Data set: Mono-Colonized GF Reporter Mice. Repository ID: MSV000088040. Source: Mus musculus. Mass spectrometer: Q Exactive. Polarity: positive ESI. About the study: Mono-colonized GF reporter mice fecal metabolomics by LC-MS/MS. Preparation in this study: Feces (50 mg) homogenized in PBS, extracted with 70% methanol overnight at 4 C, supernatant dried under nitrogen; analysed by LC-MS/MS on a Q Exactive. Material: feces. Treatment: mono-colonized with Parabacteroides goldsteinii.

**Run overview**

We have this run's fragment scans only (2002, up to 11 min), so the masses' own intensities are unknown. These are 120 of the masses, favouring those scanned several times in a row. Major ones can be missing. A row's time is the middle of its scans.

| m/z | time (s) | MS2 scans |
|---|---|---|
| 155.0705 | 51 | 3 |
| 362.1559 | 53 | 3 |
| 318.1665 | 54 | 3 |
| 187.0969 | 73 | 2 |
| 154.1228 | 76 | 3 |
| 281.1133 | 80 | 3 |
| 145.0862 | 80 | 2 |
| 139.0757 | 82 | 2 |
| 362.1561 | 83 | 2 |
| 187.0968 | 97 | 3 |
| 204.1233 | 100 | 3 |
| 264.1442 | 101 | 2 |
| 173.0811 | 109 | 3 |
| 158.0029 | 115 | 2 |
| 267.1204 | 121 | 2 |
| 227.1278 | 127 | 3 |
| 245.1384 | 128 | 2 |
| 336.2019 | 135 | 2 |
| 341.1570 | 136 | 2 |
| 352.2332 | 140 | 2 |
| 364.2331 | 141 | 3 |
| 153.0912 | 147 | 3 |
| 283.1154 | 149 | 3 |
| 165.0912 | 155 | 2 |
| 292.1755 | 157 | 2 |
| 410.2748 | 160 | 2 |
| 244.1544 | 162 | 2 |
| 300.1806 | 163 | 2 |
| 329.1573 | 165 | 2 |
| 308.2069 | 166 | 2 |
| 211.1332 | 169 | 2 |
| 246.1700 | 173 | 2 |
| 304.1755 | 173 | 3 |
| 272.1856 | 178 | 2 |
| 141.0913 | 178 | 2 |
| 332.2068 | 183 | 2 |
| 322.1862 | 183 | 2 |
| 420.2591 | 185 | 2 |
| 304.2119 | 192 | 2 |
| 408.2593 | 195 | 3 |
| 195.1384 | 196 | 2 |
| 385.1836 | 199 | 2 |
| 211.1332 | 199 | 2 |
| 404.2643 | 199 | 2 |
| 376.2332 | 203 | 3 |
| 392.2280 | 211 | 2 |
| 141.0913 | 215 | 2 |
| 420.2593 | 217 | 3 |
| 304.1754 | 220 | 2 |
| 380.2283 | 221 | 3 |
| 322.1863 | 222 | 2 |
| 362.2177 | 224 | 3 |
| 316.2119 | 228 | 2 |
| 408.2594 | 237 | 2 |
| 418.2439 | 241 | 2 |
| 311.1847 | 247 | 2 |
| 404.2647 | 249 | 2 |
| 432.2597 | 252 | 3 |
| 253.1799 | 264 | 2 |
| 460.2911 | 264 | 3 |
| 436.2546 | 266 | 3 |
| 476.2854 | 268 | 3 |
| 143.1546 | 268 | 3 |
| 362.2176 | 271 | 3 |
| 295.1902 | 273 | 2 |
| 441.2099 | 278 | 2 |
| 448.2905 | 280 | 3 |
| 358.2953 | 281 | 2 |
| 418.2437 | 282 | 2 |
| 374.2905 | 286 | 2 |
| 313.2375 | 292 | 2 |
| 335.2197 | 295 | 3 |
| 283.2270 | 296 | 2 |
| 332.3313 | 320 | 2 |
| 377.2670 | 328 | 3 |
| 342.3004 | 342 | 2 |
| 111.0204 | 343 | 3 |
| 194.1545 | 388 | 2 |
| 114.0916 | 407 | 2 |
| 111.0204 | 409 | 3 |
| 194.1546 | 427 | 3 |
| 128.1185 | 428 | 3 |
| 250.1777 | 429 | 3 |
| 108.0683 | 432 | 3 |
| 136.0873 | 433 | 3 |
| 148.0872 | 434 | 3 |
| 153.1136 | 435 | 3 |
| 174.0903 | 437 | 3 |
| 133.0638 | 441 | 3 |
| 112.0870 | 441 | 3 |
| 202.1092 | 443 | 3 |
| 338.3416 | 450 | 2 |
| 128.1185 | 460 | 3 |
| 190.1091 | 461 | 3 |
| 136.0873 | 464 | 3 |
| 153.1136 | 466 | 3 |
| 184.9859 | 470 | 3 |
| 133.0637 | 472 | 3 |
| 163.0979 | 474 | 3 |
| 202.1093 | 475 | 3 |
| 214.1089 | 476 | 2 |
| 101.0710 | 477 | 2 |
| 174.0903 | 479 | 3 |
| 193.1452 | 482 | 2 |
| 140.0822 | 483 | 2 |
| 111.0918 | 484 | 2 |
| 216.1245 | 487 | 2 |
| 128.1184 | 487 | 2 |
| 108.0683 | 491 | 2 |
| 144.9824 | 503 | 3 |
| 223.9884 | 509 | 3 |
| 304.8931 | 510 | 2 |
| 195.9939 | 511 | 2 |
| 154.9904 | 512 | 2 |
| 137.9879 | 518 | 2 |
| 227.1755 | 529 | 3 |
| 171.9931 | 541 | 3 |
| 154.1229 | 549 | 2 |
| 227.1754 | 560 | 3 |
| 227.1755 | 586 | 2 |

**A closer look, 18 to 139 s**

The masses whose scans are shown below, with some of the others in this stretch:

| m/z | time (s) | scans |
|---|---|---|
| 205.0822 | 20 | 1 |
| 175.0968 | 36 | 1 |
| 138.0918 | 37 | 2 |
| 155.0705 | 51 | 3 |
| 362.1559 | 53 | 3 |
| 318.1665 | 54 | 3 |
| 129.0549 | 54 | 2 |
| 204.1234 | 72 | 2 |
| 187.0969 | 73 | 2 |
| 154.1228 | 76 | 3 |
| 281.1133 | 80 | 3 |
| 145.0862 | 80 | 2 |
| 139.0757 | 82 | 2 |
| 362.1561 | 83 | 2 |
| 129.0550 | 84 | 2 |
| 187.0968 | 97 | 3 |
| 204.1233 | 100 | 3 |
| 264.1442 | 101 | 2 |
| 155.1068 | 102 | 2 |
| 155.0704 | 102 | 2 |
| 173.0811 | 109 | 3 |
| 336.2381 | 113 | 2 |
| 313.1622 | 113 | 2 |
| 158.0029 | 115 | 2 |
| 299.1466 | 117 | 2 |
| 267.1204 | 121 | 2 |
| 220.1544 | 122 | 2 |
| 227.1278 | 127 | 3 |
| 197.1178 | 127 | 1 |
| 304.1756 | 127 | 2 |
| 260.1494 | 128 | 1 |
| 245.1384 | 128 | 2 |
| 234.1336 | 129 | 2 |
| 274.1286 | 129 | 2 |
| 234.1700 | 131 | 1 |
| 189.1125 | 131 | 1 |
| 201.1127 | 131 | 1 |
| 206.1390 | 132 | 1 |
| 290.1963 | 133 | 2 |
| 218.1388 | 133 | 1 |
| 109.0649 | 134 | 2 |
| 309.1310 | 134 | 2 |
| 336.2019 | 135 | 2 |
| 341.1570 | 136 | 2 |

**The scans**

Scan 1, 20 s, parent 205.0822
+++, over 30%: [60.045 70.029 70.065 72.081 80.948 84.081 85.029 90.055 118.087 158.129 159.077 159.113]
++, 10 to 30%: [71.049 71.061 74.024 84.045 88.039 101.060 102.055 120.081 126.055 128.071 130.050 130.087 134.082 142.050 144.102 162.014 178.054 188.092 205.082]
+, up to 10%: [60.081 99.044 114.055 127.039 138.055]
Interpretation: Ion C7H13N2O5+, likely [M+H]+ of C7H12N2O5; structure open.
Assigned peaks: m/z 205.082 precursor; m/z 159.077 C6H11N2O3+ (CH2O2 lost); m/z 142.050 C6H8NO3+ (CH5NO2 lost); m/z 134.082 C5H12NO3+ (C2HNO2 lost); m/z 130.087 C6H12NO2+ (CHNO3 lost); m/z 130.050 C5H8NO3+ (C2H5NO2 lost); m/z 128.071 C6H10NO2+ (CH3NO3 lost); m/z 127.039 C6H7O3+ (CH6N2O2 lost); m/z 126.055 C6H8NO2+ (CH5NO3 lost); m/z 118.087 C5H12NO2+ (C2HNO3 lost); m/z 114.055 C5H8NO2+ (C2H5NO3 lost); m/z 102.055 C4H8NO2+ (C3H5NO3 lost); m/z 101.060 C5H9O2+ (C2H4N2O3 lost); m/z 99.044 C5H7O2+ (C2H6N2O3 lost); m/z 90.055 C3H8NO2+ (C4H5NO3 lost); m/z 88.039 C3H6NO2+ (C4H7NO3 lost); m/z 85.029 C4H5O2+ (C3H8N2O3 lost); m/z 84.081 C5H10N+ (C2H3NO5 lost); m/z 84.045 C4H6NO+ (C3H7NO4 lost); m/z 74.024 C2H4NO2+ (C5H9NO3 lost); m/z 72.081 C4H10N+ (C3H3NO5 lost); m/z 71.061 C3H7N2+ (C4H6O5 lost); m/z 71.049 C4H7O+ (C3H6N2O4 lost); m/z 70.065 C4H8N+ (C3H5NO5 lost); m/z 70.029 C3H4NO+ (C4H9NO4 lost); m/z 60.081 C3H10N+ (C4H3NO5 lost); m/z 60.045 C2H6NO+ (C5H7NO4 lost)

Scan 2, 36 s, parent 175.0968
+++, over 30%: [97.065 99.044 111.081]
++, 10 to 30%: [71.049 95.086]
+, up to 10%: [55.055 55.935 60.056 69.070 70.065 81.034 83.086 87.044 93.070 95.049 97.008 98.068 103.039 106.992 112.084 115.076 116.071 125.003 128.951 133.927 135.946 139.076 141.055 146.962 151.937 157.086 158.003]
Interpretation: Ion formula C8H15O4+; adduct and structure open.
Assigned peaks: m/z 139.076 C8H11O2+ (2 H2O lost); m/z 111.081 C7H11O+ (CH2O2 + H2O lost); m/z 103.039 C4H7O3+ (C4H8O lost); m/z 99.044 C5H7O2+ (C3H8O2 lost); m/z 97.065 C6H9O+ (C2H6O3 lost); m/z 95.086 C7H11+ (CH4O4 lost); m/z 93.070 C7H9+; m/z 87.044 C4H7O2+ (C4H8O2 lost); m/z 83.086 C6H11+ (C2H4O4 lost); m/z 71.049 C4H7O+ (C4H8O3 lost)

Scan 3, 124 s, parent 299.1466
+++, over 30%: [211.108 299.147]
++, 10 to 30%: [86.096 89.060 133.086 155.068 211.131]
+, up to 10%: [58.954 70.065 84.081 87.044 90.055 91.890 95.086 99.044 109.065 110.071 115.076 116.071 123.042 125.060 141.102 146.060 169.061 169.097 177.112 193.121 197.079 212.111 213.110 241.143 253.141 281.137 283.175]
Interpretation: Ion C11H19N6O4+; neutral C11H18N6O4, RDBE 6; structure open.
Assigned peaks: m/z 299.147 precursor; m/z 281.137 C11H17N6O3+ (H2O lost); m/z 253.141 C10H17N6O2+ (CH2O2 lost); m/z 211.131 C8H15N6O+ (C3H4O3 lost); m/z 197.079 C6H9N6O2+ (C5H10O2 lost); m/z 193.121 C10H15N3O+•; m/z 169.097 C8H13N2O2+ (C3H6N4O2 lost); m/z 169.061 C7H9N2O3+ (C4H10N4O lost); m/z 141.102 C7H13N2O+ (C4H6N4O3 lost); m/z 133.086 C6H13O3+ (C5H6N6O lost); m/z 125.060 C7H9O2+ (C4H10N6O2 lost); m/z 116.071 C5H10NO2+ (C6H9N5O2 lost); m/z 115.076 C6H11O2+ (C5H8N6O2 lost); m/z 110.071 C5H8N3+ (C6H11N3O4 lost); m/z 109.065 C7H9O+ (C4H10N6O3 lost); m/z 99.044 C5H7O2+; m/z 95.086 C7H11+; m/z 90.055 C3H8NO2+; m/z 89.060 C4H9O2+; m/z 87.044 C4H7O2+; m/z 86.096 C5H12N+; m/z 84.081 C5H10N+; m/z 70.065 C4H8N+

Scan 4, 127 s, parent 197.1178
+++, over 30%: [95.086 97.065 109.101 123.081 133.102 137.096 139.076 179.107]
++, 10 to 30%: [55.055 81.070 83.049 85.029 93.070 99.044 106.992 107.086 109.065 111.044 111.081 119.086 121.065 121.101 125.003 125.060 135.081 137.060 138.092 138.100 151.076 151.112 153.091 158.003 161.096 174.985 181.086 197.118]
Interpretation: Ion formula C11H17O3+; adduct and structure open.
Assigned peaks: m/z 197.118 precursor; m/z 181.086 C10H13O3+ (CH4 lost); m/z 179.107 C11H15O2+ (H2O lost); m/z 161.096 C11H13O+ (2 H2O lost); m/z 153.091 C9H13O2+ (C2H4O lost); m/z 151.112 C10H15O+ (CH2O2 lost); m/z 151.076 C9H11O2+ (C2H6O lost); m/z 139.076 C8H11O2+ (C3H6O lost); m/z 137.060 C8H9O2+ (C3H8O lost); m/z 135.081 C9H11O+ (C2H6O2 lost); m/z 133.102 C10H13+ (CH2O2 + H2O lost); m/z 125.060 C7H9O2+ (C4H8O lost); m/z 121.065 C8H9O+ (C3H8O2 lost); m/z 119.086 C9H11+ (C2H6O3 lost); m/z 111.081 C7H11O+ (C4H6O2 lost); m/z 111.044 C6H7O2+ (C5H10O lost); m/z 109.101 C8H13+ (C3H4O3 lost); m/z 109.065 C7H9O+ (C4H8O2 lost); m/z 107.086 C8H11+ (C3H6O3 lost); m/z 99.044 C5H7O2+ (C6H10O lost); m/z 97.065 C6H9O+ (C5H8O2 lost); m/z 95.086 C7H11+ (C4H6O3 lost); m/z 93.070 C7H9+ (C4H8O3 lost); m/z 85.029 C4H5O2+ (C7H12O lost); m/z 83.049 C5H7O+ (C6H10O2 lost); m/z 81.070 C6H9+ (C5H8O3 lost); m/z 55.055 C4H7+ (C7H10O3 lost)

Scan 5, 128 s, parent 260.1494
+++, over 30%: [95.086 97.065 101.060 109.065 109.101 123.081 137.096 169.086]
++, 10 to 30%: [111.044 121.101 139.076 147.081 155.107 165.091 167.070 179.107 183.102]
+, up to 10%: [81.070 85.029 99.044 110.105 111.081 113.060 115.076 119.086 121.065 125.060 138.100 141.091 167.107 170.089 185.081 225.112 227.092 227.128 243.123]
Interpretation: Ion formula C12H22NO5+; adduct and structure open.
Assigned peaks: m/z 243.123 C12H19O5+ (NH3 lost); m/z 225.112 C12H17O4+ (H2O + NH3 lost); m/z 185.081 C9H13O4+ (C3H9NO lost); m/z 183.102 C10H15O3+ (C2H7NO2 lost); m/z 179.107 C11H15O2+; m/z 169.086 C9H13O3+ (C3H9NO2 lost); m/z 167.107 C10H15O2+ (C2H7NO3 lost); m/z 167.070 C9H11O3+; m/z 165.091 C10H13O2+; m/z 155.107 C9H15O2+ (C3H7NO3 lost); m/z 147.081 C10H11O+; m/z 141.091 C8H13O2+ (C4H9NO3 lost); m/z 139.076 C8H11O2+ (C4H11NO3 lost); m/z 125.060 C7H9O2+ (C5H13NO3 lost); m/z 121.065 C8H9O+; m/z 119.086 C9H11+; m/z 115.076 C6H11O2+ (C6H11NO3 lost); m/z 113.060 C6H9O2+ (C6H13NO3 lost); m/z 111.081 C7H11O+ (C5H11NO4 lost); m/z 111.044 C6H7O2+ (C6H15NO3 lost); m/z 109.101 C8H13+ (C4H9NO5 lost); m/z 109.065 C7H9O+ (C5H13NO4 lost); m/z 101.060 C5H9O2+ (C7H13NO3 lost); m/z 99.044 C5H7O2+ (C7H15NO3 lost); m/z 97.065 C6H9O+ (C6H13NO4 lost); m/z 95.086 C7H11+ (C5H11NO5 lost); m/z 85.029 C4H5O2+ (C8H17NO3 lost); m/z 81.070 C6H9+ (C6H13NO5 lost)

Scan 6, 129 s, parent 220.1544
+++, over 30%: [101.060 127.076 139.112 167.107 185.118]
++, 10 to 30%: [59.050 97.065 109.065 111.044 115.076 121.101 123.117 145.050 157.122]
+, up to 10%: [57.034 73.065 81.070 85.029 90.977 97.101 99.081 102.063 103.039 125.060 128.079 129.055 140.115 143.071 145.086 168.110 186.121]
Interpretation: Ion C10H22NO4+, likely [M+NH4]+ of C10H18O4; structure open.
Assigned peaks: m/z 185.118 C10H17O3+ (H2O + NH3 lost); m/z 167.107 C10H15O2+ (2 H2O + NH3 lost); m/z 157.122 C9H17O2+ (CH5NO2 lost); m/z 143.071 C7H11O3+; m/z 139.112 C9H15O+; m/z 127.076 C7H11O2+; m/z 123.117 C9H15+; m/z 115.076 C6H11O2+ (C4H11NO2 lost); m/z 111.044 C6H7O2+; m/z 109.065 C7H9O+; m/z 103.039 C4H7O3+ (C6H15NO lost); m/z 101.060 C5H9O2+ (C5H13NO2 lost); m/z 99.081 C6H11O+ (C4H11NO3 lost); m/z 97.101 C7H13+ (C3H9NO4 lost); m/z 97.065 C6H9O+; m/z 85.029 C4H5O2+; m/z 81.070 C6H9+; m/z 59.050 C3H7O+ (C7H15NO3 lost)

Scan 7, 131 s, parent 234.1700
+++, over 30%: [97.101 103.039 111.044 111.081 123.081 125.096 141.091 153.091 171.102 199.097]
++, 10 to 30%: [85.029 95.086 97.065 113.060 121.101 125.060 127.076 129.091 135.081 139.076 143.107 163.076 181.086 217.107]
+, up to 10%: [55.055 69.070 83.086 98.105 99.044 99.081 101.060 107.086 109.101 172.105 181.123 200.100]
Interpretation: Ion C11H24NO4+, likely [M+NH4]+ of C11H20O4; structure open.
Assigned peaks: m/z 181.123 C11H17O2+ (2 H2O + NH3 lost); m/z 171.102 C9H15O3+; m/z 153.091 C9H13O2+; m/z 143.107 C8H15O2+ (C3H9NO2 lost); m/z 141.091 C8H13O2+; m/z 139.076 C8H11O2+; m/z 135.081 C9H11O+; m/z 129.091 C7H13O2+ (C4H11NO2 lost); m/z 127.076 C7H11O2+; m/z 125.096 C8H13O+; m/z 125.060 C7H9O2+; m/z 113.060 C6H9O2+; m/z 111.081 C7H11O+; m/z 111.044 C6H7O2+; m/z 109.101 C8H13+; m/z 107.086 C8H11+; m/z 103.039 C4H7O3+ (C7H17NO lost); m/z 101.060 C5H9O2+ (C6H15NO2 lost); m/z 99.081 C6H11O+ (C5H13NO3 lost); m/z 99.044 C5H7O2+; m/z 97.101 C7H13+ (C4H11NO4 lost); m/z 97.065 C6H9O+; m/z 95.086 C7H11+; m/z 85.029 C4H5O2+; m/z 83.086 C6H11+ (C5H13NO4 lost); m/z 69.070 C5H9+ (C6H15NO4 lost); m/z 55.055 C4H7+ (C7H17NO4 lost)

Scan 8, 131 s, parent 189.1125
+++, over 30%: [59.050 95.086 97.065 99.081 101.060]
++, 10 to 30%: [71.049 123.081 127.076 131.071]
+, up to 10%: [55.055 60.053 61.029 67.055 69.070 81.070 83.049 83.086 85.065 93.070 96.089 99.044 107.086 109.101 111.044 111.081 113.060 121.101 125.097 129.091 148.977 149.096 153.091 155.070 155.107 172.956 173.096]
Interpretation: Ion formula C9H17O4+; adduct and structure open.
Assigned peaks: m/z 155.070 C8H11O3+; m/z 131.071 C6H11O3+ (C3H6O lost); m/z 129.091 C7H13O2+ (C2H4O2 lost); m/z 127.076 C7H11O2+ (C2H6O2 lost); m/z 125.097 C8H13O+ (CH2O2 + H2O lost); m/z 113.060 C6H9O2+ (C3H8O2 lost); m/z 111.081 C7H11O+ (C2H6O3 lost); m/z 111.044 C6H7O2+; m/z 109.101 C8H13+ (CH4O4 lost); m/z 107.086 C8H11+; m/z 101.060 C5H9O2+ (C4H8O2 lost); m/z 99.081 C6H11O+ (C3H6O3 lost); m/z 97.065 C6H9O+ (C3H8O3 lost); m/z 95.086 C7H11+ (C2H6O4 lost); m/z 93.070 C7H9+; m/z 85.065 C5H9O+ (C4H8O3 lost); m/z 83.086 C6H11+ (C3H6O4 lost); m/z 83.049 C5H7O+ (C4H10O3 lost); m/z 81.070 C6H9+ (C3H8O4 lost); m/z 71.049 C4H7O+ (C5H10O3 lost); m/z 69.070 C5H9+ (C4H8O4 lost); m/z 67.055 C5H7+ (C4H10O4 lost); m/z 59.050 C3H7O+ (C6H10O3 lost); m/z 55.055 C4H7+ (C5H10O4 lost)
Ranked candidates for C9H16O4 [M+H]+: 1-hydroperoxy-4,4-dimethyl-2,3-dioxabicyclo[3.3.1]nonane, CC1(C)OOC2(OO)CCCC1C2 (0.10); other (0.90)

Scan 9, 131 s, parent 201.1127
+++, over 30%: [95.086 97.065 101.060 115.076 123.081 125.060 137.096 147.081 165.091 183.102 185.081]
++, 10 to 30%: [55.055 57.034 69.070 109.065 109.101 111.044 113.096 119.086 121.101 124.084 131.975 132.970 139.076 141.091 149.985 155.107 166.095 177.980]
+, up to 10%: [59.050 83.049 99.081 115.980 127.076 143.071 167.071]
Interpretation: Ion formula C10H17O4+; adduct and structure open.
Assigned peaks: m/z 185.081 C9H13O4+ (CH4 lost); m/z 183.102 C10H15O3+ (H2O lost); m/z 167.071 C9H11O3+; m/z 165.091 C10H13O2+ (2 H2O lost); m/z 155.107 C9H15O2+ (CH2O2 lost); m/z 147.081 C10H11O+ (3 H2O lost); m/z 143.071 C7H11O3+ (C3H6O lost); m/z 141.091 C8H13O2+ (C2H4O2 lost); m/z 139.076 C8H11O2+ (C2H6O2 lost); m/z 127.076 C7H11O2+ (C3H6O2 lost); m/z 125.060 C7H9O2+ (C3H8O2 lost); m/z 119.086 C9H11+; m/z 115.076 C6H11O2+ (C4H6O2 lost); m/z 113.096 C7H13O+ (C3H4O3 lost); m/z 111.044 C6H7O2+ (C4H10O2 lost); m/z 109.101 C8H13+ (C2H4O4 lost); m/z 109.065 C7H9O+ (C3H8O3 lost); m/z 101.060 C5H9O2+ (C5H8O2 lost); m/z 99.081 C6H11O+ (C4H6O3 lost); m/z 97.065 C6H9O+ (C4H8O3 lost); m/z 95.086 C7H11+ (C3H6O4 lost); m/z 83.049 C5H7O+ (C5H10O3 lost); m/z 69.070 C5H9+ (C5H8O4 lost); m/z 59.050 C3H7O+ (C7H10O3 lost); m/z 57.034 C3H5O+ (C7H12O3 lost); m/z 55.055 C4H7+ (C6H10O4 lost)

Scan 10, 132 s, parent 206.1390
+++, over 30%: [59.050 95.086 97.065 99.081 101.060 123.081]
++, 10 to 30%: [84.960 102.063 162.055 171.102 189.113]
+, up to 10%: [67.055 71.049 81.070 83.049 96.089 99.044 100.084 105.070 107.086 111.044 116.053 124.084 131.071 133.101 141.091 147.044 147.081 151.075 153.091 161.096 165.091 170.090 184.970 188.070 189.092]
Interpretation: Ion C9H20NO4+, likely [M+NH4]+ of C9H16O4; structure open.
Assigned peaks: m/z 189.113 C9H17O4+ (NH3 lost); m/z 171.102 C9H15O3+ (H2O + NH3 lost); m/z 153.091 C9H13O2+ (2 H2O + NH3 lost); m/z 141.091 C8H13O2+; m/z 131.071 C6H11O3+ (C3H9NO lost); m/z 111.044 C6H7O2+; m/z 107.086 C8H11+; m/z 105.070 C8H9+; m/z 101.060 C5H9O2+ (C4H11NO2 lost); m/z 99.081 C6H11O+ (C3H9NO3 lost); m/z 99.044 C5H7O2+; m/z 97.065 C6H9O+; m/z 95.086 C7H11+; m/z 83.049 C5H7O+; m/z 81.070 C6H9+; m/z 71.049 C4H7O+ (C5H13NO3 lost); m/z 67.055 C5H7+; m/z 59.050 C3H7O+ (C6H13NO3 lost)

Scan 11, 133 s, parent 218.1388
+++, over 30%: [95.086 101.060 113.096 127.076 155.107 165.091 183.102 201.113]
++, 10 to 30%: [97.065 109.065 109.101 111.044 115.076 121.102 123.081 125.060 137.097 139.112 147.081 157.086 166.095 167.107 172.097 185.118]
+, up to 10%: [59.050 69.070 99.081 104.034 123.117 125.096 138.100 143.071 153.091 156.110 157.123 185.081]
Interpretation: Ion formula C10H20NO4+; adduct and structure open.
Assigned peaks: m/z 201.113 C10H17O4+ (NH3 lost); m/z 183.102 C10H15O3+ (H2O + NH3 lost); m/z 172.097 C8H14NO3+ (C2H6O lost); m/z 165.091 C10H13O2+ (2 H2O + NH3 lost); m/z 157.123 C9H17O2+ (CH3NO2 lost); m/z 157.086 C8H13O3+ (C2H7NO lost); m/z 155.107 C9H15O2+ (CH5NO2 lost); m/z 153.091 C9H13O2+; m/z 147.081 C10H11O+; m/z 143.071 C7H11O3+ (C3H9NO lost); m/z 139.112 C9H15O+ (CH5NO3 lost); m/z 127.076 C7H11O2+ (C3H9NO2 lost); m/z 125.096 C8H13O+ (C2H7NO3 lost); m/z 125.060 C7H9O2+; m/z 123.117 C9H15+ (CH5NO4 lost); m/z 115.076 C6H11O2+ (C4H9NO2 lost); m/z 113.096 C7H13O+ (C3H7NO3 lost); m/z 111.044 C6H7O2+; m/z 109.101 C8H13+ (C2H7NO4 lost); m/z 109.065 C7H9O+; m/z 101.060 C5H9O2+ (C5H11NO2 lost); m/z 99.081 C6H11O+ (C4H9NO3 lost); m/z 97.065 C6H9O+ (C4H11NO3 lost); m/z 95.086 C7H11+ (C3H9NO4 lost); m/z 69.070 C5H9+ (C5H11NO4 lost); m/z 59.050 C3H7O+ (C7H13NO3 lost)

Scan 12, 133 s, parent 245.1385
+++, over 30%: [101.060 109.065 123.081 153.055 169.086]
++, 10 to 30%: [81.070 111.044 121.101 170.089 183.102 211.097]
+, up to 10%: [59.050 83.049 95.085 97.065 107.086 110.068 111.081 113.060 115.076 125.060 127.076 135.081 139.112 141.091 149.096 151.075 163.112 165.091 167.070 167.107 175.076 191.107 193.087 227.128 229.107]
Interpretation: Ion formula C12H21O5+; adduct and structure open.
Assigned peaks: m/z 229.107 C11H17O5+ (CH4 lost); m/z 227.128 C12H19O4+ (H2O lost); m/z 211.097 C11H15O4+; m/z 193.087 C11H13O3+; m/z 191.107 C12H15O2+ (3 H2O lost); m/z 183.102 C10H15O3+ (C2H6O2 lost); m/z 175.076 C11H11O2+; m/z 169.086 C9H13O3+ (C3H8O2 lost); m/z 167.107 C10H15O2+ (C2H6O3 lost); m/z 167.070 C9H11O3+; m/z 165.091 C10H13O2+; m/z 163.112 C11H15O+; m/z 151.075 C9H11O2+; m/z 149.096 C10H13O+; m/z 141.091 C8H13O2+ (C4H8O3 lost); m/z 139.112 C9H15O+ (C3H6O4 lost); m/z 127.076 C7H11O2+ (C5H10O3 lost); m/z 125.060 C7H9O2+ (C5H12O3 lost); m/z 115.076 C6H11O2+ (C6H10O3 lost); m/z 113.060 C6H9O2+ (C6H12O3 lost); m/z 111.044 C6H7O2+ (C6H14O3 lost); m/z 109.065 C7H9O+ (C5H12O4 lost); m/z 107.086 C8H11+ (C4H10O5 lost); m/z 101.060 C5H9O2+ (C7H12O3 lost); m/z 97.065 C6H9O+ (C6H12O4 lost); m/z 95.085 C7H11+ (C5H10O5 lost); m/z 81.070 C6H9+ (C6H12O5 lost); m/z 59.050 C3H7O+ (C9H14O4 lost)

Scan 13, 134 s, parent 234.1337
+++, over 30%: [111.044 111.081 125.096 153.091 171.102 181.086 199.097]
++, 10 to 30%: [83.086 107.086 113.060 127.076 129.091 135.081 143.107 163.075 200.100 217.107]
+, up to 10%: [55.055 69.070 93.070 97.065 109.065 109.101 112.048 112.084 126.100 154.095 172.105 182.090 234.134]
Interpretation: Ion formula C10H20NO5+; adduct and structure open.
Assigned peaks: m/z 234.134 precursor; m/z 217.107 C10H17O5+ (NH3 lost); m/z 199.097 C10H15O4+ (H2O + NH3 lost); m/z 181.086 C10H13O3+ (2 H2O + NH3 lost); m/z 171.102 C9H15O3+ (CH5NO2 lost); m/z 163.075 C10H11O2+; m/z 153.091 C9H13O2+; m/z 143.107 C8H15O2+ (C2H5NO3 lost); m/z 135.081 C9H11O+; m/z 129.091 C7H13O2+ (C3H7NO3 lost); m/z 127.076 C7H11O2+ (C3H9NO3 lost); m/z 125.096 C8H13O+ (C2H7NO4 lost); m/z 113.060 C6H9O2+ (C4H11NO3 lost); m/z 111.081 C7H11O+ (C3H9NO4 lost); m/z 111.044 C6H7O2+; m/z 109.101 C8H13+ (C2H7NO5 lost); m/z 107.086 C8H11+; m/z 93.070 C7H9+; m/z 83.086 C6H11+ (C4H9NO5 lost)

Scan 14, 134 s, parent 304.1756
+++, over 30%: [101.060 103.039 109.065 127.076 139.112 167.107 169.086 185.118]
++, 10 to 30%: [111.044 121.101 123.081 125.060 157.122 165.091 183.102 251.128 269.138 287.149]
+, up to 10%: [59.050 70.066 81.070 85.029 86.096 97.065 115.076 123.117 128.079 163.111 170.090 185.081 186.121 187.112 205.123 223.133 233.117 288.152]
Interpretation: Ion formula C14H26NO6+; adduct and structure open.
Assigned peaks: m/z 287.149 C14H23O6+ (NH3 lost); m/z 269.138 C14H21O5+ (H2O + NH3 lost); m/z 251.128 C14H19O4+ (2 H2O + NH3 lost); m/z 233.117 C14H17O3+; m/z 223.133 C13H19O3+; m/z 205.123 C13H17O2+; m/z 187.112 C13H15O+; m/z 185.118 C10H17O3+ (C4H9NO3 lost); m/z 185.081 C9H13O4+ (C5H13NO2 lost); m/z 183.102 C10H15O3+ (C4H11NO3 lost); m/z 169.086 C9H13O3+ (C5H13NO3 lost); m/z 167.107 C10H15O2+ (C4H11NO4 lost); m/z 165.091 C10H13O2+; m/z 163.111 C11H15O+; m/z 157.122 C9H17O2+ (C5H9NO4 lost); m/z 139.112 C9H15O+ (C5H11NO5 lost); m/z 127.076 C7H11O2+ (C7H15NO4 lost); m/z 125.060 C7H9O2+ (C7H17NO4 lost); m/z 123.117 C9H15+ (C5H11NO6 lost); m/z 115.076 C6H11O2+ (C8H15NO4 lost); m/z 111.044 C6H7O2+ (C8H19NO4 lost); m/z 109.065 C7H9O+ (C7H17NO5 lost); m/z 103.039 C4H7O3+; m/z 101.060 C5H9O2+; m/z 97.065 C6H9O+; m/z 85.029 C4H5O2+; m/z 81.070 C6H9+; m/z 59.050 C3H7O+

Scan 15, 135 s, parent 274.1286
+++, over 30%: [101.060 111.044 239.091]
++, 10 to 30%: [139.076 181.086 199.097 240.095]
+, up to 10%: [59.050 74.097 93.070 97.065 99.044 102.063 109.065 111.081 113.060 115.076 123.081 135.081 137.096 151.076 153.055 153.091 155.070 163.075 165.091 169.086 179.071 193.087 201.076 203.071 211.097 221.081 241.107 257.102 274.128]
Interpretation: Ion formula C12H20NO6+; adduct and structure open.
Assigned peaks: m/z 274.128 precursor; m/z 239.091 C12H15O5+ (H2O + NH3 lost); m/z 221.081 C12H13O4+ (2 H2O + NH3 lost); m/z 211.097 C11H15O4+ (CH5NO2 lost); m/z 203.071 C12H11O3+; m/z 201.076 C9H13O5+ (C3H7NO lost); m/z 199.097 C10H15O4+ (C2H5NO2 lost); m/z 193.087 C11H13O3+; m/z 181.086 C10H13O3+ (C2H7NO3 lost); m/z 169.086 C9H13O3+ (C3H7NO3 lost); m/z 163.075 C10H11O2+; m/z 153.091 C9H13O2+ (C3H7NO4 lost); m/z 153.055 C8H9O3+ (C4H11NO3 lost); m/z 151.076 C9H11O2+ (C3H9NO4 lost); m/z 139.076 C8H11O2+ (C4H9NO4 lost); m/z 135.081 C9H11O+ (C3H9NO5 lost); m/z 111.081 C7H11O+ (C5H9NO5 lost); m/z 111.044 C6H7O2+ (C6H13NO4 lost); m/z 109.065 C7H9O+ (C5H11NO5 lost); m/z 101.060 C5H9O2+ (C7H11NO4 lost); m/z 97.065 C6H9O+ (C6H11NO5 lost); m/z 59.050 C3H7O+

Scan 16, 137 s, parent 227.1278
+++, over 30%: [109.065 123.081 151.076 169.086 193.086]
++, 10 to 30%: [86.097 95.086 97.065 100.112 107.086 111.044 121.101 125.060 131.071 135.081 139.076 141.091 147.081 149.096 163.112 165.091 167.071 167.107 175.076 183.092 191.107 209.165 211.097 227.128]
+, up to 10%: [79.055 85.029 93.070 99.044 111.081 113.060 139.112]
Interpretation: Level 4: C12H19O4+.
Assigned peaks: m/z 227.128 precursor; m/z 211.097 C11H15O4+ (CH4 lost); m/z 193.086 C11H13O3+; m/z 191.107 C12H15O2+ (2 H2O lost); m/z 175.076 C11H11O2+; m/z 169.086 C9H13O3+ (C3H6O lost); m/z 167.107 C10H15O2+ (C2H4O2 lost); m/z 167.071 C9H11O3+ (C3H8O lost); m/z 165.091 C10H13O2+ (C2H6O2 lost); m/z 163.112 C11H15O+ (CH2O2 + H2O lost); m/z 151.076 C9H11O2+ (C3H8O2 lost); m/z 149.096 C10H13O+ (C2H6O3 lost); m/z 147.081 C10H11O+; m/z 141.091 C8H13O2+ (C4H6O2 lost); m/z 139.112 C9H15O+ (C3H4O3 lost); m/z 139.076 C8H11O2+ (C4H8O2 lost); m/z 135.081 C9H11O+ (C3H8O3 lost); m/z 131.071 C6H11O3+ (C6H8O lost); m/z 125.060 C7H9O2+ (C5H10O2 lost); m/z 113.060 C6H9O2+ (C6H10O2 lost); m/z 111.081 C7H11O+ (C5H8O3 lost); m/z 111.044 C6H7O2+ (C6H12O2 lost); m/z 109.065 C7H9O+ (C5H10O3 lost); m/z 107.086 C8H11+ (C4H8O4 lost); m/z 99.044 C5H7O2+ (C7H12O2 lost); m/z 97.065 C6H9O+ (C6H10O3 lost); m/z 95.086 C7H11+ (C5H8O4 lost); m/z 93.070 C7H9+ (C5H10O4 lost); m/z 85.029 C4H5O2+ (C8H14O2 lost); m/z 79.055 C6H7+ (C6H12O4 lost)

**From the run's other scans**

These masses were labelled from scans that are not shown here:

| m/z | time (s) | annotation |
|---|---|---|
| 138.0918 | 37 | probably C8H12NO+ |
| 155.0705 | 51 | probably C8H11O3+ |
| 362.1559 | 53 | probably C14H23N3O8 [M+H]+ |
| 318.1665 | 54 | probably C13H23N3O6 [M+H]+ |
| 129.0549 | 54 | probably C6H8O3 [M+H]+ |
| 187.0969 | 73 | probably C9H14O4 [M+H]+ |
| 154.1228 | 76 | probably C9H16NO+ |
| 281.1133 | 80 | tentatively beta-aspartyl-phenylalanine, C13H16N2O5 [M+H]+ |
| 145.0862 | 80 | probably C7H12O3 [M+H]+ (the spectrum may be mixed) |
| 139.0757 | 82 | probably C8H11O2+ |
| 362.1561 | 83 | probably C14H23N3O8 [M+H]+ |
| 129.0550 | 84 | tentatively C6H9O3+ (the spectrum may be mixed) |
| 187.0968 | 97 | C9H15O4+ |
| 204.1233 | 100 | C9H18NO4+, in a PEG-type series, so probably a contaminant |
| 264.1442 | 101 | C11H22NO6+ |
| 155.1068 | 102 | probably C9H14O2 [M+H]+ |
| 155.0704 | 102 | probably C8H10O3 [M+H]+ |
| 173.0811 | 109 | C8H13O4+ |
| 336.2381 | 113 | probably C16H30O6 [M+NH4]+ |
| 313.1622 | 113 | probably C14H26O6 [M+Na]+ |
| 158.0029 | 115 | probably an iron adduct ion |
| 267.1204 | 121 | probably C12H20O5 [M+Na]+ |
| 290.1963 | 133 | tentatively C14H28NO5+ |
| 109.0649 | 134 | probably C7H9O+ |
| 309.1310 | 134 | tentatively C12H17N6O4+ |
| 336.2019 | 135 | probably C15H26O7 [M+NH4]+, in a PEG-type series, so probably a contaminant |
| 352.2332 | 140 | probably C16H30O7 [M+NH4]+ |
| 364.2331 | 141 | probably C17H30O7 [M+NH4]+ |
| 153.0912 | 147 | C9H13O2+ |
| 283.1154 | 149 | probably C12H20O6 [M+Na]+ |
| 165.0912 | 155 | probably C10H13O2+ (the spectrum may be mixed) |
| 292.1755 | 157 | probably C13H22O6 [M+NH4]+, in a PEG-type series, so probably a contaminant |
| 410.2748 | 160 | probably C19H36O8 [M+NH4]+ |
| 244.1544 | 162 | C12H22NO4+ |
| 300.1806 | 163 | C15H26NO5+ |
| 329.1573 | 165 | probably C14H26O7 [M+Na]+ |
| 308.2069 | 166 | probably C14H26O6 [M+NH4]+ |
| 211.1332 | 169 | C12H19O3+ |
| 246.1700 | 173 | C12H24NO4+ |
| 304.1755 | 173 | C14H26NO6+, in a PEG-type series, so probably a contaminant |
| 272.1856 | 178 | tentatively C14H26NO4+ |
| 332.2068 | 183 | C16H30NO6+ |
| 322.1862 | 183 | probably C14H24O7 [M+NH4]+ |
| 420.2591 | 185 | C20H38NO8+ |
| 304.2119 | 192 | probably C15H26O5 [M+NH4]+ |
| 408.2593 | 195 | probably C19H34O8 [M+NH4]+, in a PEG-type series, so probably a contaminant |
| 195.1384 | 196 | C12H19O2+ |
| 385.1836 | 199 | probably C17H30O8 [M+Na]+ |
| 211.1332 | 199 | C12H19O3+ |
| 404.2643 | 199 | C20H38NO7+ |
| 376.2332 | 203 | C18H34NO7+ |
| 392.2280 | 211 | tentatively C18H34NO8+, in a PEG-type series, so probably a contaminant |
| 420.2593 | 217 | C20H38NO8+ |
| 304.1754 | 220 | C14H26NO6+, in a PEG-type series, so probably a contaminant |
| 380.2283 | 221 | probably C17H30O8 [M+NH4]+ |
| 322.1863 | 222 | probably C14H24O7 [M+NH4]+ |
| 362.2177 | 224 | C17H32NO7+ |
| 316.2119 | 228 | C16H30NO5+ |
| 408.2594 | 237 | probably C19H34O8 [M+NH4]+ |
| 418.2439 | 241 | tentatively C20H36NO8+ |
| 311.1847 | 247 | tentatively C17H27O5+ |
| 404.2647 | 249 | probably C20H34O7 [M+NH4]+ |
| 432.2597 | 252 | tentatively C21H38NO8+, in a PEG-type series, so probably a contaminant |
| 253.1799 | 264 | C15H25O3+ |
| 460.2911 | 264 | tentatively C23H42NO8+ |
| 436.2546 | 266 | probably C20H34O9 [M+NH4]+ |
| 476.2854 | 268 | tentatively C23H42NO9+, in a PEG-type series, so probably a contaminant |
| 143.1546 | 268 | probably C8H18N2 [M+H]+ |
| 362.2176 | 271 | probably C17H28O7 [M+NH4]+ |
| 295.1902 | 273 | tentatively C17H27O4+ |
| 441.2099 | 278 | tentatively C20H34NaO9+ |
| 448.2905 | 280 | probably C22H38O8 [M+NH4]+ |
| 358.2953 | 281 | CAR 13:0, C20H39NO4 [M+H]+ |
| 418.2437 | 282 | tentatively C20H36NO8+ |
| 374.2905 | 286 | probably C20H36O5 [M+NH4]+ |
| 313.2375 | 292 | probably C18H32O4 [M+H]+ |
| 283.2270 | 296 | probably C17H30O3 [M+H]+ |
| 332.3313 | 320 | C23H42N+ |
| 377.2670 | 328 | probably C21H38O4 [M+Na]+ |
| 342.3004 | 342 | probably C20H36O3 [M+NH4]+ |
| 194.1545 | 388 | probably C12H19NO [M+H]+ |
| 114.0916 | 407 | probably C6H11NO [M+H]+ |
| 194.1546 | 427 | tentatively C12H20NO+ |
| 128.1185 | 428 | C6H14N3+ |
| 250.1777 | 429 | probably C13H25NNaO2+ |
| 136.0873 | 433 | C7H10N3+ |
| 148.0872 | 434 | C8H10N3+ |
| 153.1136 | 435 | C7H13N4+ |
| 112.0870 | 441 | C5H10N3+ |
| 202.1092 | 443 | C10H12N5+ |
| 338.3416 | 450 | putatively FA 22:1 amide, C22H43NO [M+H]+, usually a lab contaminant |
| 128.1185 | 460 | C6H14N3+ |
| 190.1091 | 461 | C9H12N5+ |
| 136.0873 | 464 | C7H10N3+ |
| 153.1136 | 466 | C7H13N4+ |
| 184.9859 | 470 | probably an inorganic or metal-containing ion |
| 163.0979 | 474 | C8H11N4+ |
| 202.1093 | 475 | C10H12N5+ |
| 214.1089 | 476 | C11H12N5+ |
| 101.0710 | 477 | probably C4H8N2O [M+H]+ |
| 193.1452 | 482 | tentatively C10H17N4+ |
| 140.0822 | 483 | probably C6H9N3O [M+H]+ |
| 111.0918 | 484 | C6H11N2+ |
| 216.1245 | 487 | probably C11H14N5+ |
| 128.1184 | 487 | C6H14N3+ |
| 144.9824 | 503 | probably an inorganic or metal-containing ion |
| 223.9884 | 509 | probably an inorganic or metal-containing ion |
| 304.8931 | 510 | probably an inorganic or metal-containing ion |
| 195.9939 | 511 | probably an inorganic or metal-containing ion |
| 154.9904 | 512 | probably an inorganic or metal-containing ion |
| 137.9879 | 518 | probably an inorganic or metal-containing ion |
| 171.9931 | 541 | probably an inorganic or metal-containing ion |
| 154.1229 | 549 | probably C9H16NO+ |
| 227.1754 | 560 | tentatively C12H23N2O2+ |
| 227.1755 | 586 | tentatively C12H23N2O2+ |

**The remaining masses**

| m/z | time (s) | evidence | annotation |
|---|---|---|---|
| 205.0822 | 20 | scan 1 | probably C7H12N2O5 [M+H]+ |
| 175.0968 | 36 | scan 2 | C8H15O4+ |
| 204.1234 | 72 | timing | probably [M+NH4]+ of the molecule that gives 187.0969 (C9H14O4) |
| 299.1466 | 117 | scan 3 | C11H19N6O4+ |
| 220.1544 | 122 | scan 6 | probably C10H18O4 [M+NH4]+ |
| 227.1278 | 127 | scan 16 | C12H19O4+ |
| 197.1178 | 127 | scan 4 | C11H17O3+ |
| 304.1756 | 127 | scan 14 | C14H26NO6+ |
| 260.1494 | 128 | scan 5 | C12H22NO5+ |
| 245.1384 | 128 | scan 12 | C12H21O5+ |
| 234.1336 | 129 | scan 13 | C10H20NO5+ |
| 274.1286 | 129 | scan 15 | C12H20NO6+ |
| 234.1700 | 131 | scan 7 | probably C11H20O4 [M+NH4]+ |
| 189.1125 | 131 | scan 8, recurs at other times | C9H17O4+ (perhaps background, or a peak's tail) |
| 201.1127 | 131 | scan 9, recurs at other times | C10H17O4+ (perhaps background, or a peak's tail) |
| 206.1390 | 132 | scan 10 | probably C9H16O4 [M+NH4]+ |
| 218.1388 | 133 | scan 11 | C10H20NO4+, in a PEG-type series, so probably a contaminant |
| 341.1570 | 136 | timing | probably [M+Na]+ of the molecule that gives 336.2019 (C15H26O7), in a PEG-type series, so probably a contaminant |
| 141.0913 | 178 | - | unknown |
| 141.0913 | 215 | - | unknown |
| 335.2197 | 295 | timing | probably [M+Na]+ of the molecule that gives 313.2375 (C18H32O4) |
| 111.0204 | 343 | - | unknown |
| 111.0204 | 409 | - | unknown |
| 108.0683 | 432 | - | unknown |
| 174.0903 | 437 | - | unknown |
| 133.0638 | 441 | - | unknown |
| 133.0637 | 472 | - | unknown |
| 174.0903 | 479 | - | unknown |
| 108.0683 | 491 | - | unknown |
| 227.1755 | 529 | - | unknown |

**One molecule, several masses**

- At 73 s, 2 masses probably come from one molecule, C9H14O4: 187.0969 [M+H]+ and 204.1234 [M+NH4]+.
- At 135 s, 2 masses probably come from one molecule, C15H26O7, in a PEG-type series, so probably a contaminant: 336.2019 [M+NH4]+ and 341.1570 [M+Na]+.
- At 292 s, 2 masses probably come from one molecule, C18H32O4: 313.2375 [M+H]+ and 335.2197 [M+Na]+.